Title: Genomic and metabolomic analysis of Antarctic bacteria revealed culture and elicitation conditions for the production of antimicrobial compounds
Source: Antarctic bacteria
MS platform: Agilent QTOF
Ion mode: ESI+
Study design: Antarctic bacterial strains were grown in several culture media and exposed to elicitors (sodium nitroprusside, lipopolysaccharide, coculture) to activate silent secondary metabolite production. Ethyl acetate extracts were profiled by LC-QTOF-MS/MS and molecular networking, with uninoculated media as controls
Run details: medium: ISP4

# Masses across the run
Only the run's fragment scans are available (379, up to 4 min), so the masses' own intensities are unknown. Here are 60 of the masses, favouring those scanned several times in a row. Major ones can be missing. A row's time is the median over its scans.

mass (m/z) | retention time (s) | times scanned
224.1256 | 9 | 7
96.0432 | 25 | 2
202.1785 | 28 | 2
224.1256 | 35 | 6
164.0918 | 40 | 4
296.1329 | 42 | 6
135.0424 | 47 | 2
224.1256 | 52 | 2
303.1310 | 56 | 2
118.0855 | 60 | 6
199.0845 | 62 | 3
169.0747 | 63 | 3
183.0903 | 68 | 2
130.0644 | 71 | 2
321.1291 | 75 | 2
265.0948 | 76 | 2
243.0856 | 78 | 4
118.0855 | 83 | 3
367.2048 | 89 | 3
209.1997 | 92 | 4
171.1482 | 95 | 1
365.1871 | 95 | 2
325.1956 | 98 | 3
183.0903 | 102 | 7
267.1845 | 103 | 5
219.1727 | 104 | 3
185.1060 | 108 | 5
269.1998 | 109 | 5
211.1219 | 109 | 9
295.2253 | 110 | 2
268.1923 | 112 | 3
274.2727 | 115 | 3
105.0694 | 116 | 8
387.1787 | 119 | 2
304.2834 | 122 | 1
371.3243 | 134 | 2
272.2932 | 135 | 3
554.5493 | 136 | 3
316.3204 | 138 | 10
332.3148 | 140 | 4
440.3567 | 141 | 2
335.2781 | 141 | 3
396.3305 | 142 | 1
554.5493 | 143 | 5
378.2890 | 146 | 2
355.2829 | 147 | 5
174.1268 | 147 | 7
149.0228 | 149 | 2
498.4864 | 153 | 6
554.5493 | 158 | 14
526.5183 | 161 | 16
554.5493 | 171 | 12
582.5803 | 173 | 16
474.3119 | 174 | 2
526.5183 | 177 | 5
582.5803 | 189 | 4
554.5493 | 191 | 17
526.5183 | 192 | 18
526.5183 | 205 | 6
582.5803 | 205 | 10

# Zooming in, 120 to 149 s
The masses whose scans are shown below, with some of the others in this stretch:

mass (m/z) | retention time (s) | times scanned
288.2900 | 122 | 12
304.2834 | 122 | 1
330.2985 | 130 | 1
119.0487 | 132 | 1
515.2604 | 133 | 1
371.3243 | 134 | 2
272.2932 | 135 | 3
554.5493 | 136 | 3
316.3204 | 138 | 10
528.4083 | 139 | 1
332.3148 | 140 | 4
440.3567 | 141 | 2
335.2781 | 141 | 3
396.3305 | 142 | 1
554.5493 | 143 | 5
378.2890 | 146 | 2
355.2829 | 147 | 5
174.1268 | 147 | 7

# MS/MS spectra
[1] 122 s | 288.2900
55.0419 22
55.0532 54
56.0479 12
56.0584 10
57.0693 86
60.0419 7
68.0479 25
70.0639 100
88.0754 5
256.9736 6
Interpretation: Best ion formula, uncertain: C17H38NO2+. (p = 0.72).
Peak formulas, by exact mass: 57.0693 = C4H9+; 55.0532 = C4H7+

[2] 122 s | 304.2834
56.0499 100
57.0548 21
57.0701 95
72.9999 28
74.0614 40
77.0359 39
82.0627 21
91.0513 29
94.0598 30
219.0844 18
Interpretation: Best ion formula, uncertain: C17H38NO3+. (p = 0.70).
Peak formulas, by exact mass: 74.0614 = C3H8NO+; 57.0701 = C4H9+; 56.0499 = C3H6N+

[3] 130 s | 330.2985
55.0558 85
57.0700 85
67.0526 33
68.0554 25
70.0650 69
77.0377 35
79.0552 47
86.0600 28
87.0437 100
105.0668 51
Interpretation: Best ion formula, uncertain: C19H40NO3+. (p = 0.86).
Peak formulas, by exact mass: 87.0437 = C4H7O2+; 79.0552 = C6H7+; 77.0377 = C6H5+; 67.0526 = C5H7+; 57.0700 = C4H9+

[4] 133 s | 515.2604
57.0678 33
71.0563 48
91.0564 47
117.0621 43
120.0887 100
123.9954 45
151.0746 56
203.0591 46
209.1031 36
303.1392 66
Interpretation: Ion formula C24H44KO9+; adduct and structure open. This ion alone may not settle the call. Some main peaks are unassigned, so the spectrum may be mixed.

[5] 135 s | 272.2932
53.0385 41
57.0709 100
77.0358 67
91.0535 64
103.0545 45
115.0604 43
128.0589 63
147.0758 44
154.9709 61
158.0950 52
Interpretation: Best ion formula, uncertain: C17H38NO+. This scan alone may not settle the call. Some main peaks are unassigned, so the spectrum may be mixed.

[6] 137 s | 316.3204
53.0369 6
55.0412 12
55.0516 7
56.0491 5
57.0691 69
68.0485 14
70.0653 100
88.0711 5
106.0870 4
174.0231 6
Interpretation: Tentatively 2-[2-hydroxyethyl(pentadecyl)amino]ethanol, CCCCCCCCCCCCCCCN(CCO)CCO or a related isomer (C19H41NO2, [M+H]+). (p = 0.55). Likely class: Organonitrogen compounds.
Peak formulas, by exact mass: 106.0870 = C4H12NO2+; 70.0653 = C4H8N+; 68.0485 = C4H6N+; 57.0691 = C4H9+; 56.0491 = C3H6N+; 53.0369 = C4H5+

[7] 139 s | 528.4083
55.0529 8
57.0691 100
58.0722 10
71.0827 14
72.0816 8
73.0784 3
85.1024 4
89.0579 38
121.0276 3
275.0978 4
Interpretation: Tentatively CCCCCCCCCCOCCOCCOCCOCCOCCOCCOCCOCCO or a related isomer (C26H54O9, [M+NH4]+). (p = 0.62). Likely class: Organooxygen compounds.
Peak formulas, by exact mass: 89.0579 = C4H9O2+; 57.0691 = C4H9+; 55.0529 = C4H7+

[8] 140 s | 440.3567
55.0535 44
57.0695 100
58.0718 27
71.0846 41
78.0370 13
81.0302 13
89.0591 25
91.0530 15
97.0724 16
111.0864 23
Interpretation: C22H50NO7+; most likely C22H46O7 as [M+NH4]+. No structure assigned. (p = 0.80). Likely class: Organooxygen compounds.
Ranked candidates for C22H46O7 [M+NH4]+: CCCCCCCCCCOCCOCCOCCOCCOCCOCCO, p=50%; not listed, p=50%
Peak formulas, by exact mass: 91.0530 = C7H7+; 89.0591 = C4H9O2+; 71.0846 = C5H11+; 57.0695 = C4H9+; 55.0535 = C4H7+

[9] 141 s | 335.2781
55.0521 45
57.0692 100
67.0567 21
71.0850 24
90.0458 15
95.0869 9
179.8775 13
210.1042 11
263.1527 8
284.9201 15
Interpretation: C18H39O5+; most likely C18H38O5 as [M+H]+. No structure assigned. (p = 0.92). Likely class: Organooxygen compounds. This scan alone may not settle the call.
Ranked candidates for C18H38O5 [M+H]+: 2-[2-[2-(2-decoxyethoxy)ethoxy]ethoxy]ethanol, CCCCCCCCCCOCCOCCOCCOCCO, p=42%; 2-[2-[2-[2-(3-methylnonoxy)ethoxy]ethoxy]ethoxy]ethanol, CCCCCCC(C)CCOCCOCCOCCOCCO, p=5%; not listed, p=53%
Peak formulas, by exact mass: 95.0869 = C7H11+; 71.0850 = C5H11+; 57.0692 = C4H9+

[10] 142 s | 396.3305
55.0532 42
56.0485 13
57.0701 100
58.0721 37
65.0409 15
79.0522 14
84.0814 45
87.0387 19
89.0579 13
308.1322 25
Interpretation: Best ion formula, uncertain: C20H46NO6+. (p = 0.76). Likely class: Organooxygen compounds. This scan alone may not settle the call.
Peak formulas, by exact mass: 89.0579 = C4H9O2+; 57.0701 = C4H9+; 55.0532 = C4H7+

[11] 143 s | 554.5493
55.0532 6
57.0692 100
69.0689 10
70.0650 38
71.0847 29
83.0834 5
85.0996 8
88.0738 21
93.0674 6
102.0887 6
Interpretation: Best ion formula, uncertain: C35H72NO3+. (p = 0.88).
Peak formulas, by exact mass: 85.0996 = C6H13+; 71.0847 = C5H11+; 69.0689 = C5H9+; 57.0692 = C4H9+; 55.0532 = C4H7+

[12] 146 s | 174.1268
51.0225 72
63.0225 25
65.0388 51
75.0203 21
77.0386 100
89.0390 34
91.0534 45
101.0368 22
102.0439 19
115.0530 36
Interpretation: [M+H]+ of C12H15N; best candidate, uncertain: 2,2,4-Trimethyl-1,2-dihydroquinoline, CC1=CC(C)(C)Nc2ccccc21. (p = 0.55).
Ranked candidates for C12H15N [M+H]+: 2,2,4-Trimethyl-1,2-dihydroquinoline, CC1=CC(C)(C)Nc2ccccc21, p=55%; not listed, p=45%
Peak formulas, by exact mass: 115.0530 = C9H7+ loss of C3H9N; 101.0368 = C8H5+ loss of C4H11N; 91.0534 = C7H7+ loss of C5H9N; 89.0390 = C7H5+ loss of C5H11N; 77.0386 = C6H5+ loss of C6H11N; 65.0388 = C5H5+; 63.0225 = C5H3+; 51.0225 = C4H3+

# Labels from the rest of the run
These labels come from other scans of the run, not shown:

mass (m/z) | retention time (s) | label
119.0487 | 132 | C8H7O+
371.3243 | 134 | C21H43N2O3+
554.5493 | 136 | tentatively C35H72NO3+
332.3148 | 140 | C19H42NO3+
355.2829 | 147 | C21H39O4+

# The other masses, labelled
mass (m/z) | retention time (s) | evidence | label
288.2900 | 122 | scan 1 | tentatively C17H38NO2+
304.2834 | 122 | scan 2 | tentatively C17H38NO3+
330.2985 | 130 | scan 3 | tentatively C19H40NO3+
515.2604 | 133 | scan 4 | probably C24H44KO9+ (the spectrum may be mixed)
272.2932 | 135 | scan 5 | tentatively C17H38NO+ (the spectrum may be mixed)
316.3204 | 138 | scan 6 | tentatively 2-[2-hydroxyethyl(pentadecyl)amino]ethanol or an isomer, C19H41NO2 [M+H]+, usually a lab contaminant
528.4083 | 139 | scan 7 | tentatively CCCCCCCCCCOCCOCCOCCOCCOCCOCCOCCOCCO or an isomer, C26H54O9 [M+NH4]+, usually a lab contaminant
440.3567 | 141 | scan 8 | probably C22H46O7 [M+NH4]+
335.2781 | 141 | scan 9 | probably C18H38O5 [M+H]+
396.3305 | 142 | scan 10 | tentatively C20H46NO6+
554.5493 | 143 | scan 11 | tentatively C35H72NO3+
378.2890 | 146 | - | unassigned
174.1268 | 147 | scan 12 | tentatively 2,2,4-Trimethyl-1,2-dihydroquinoline, C12H15N [M+H]+, usually a lab contaminant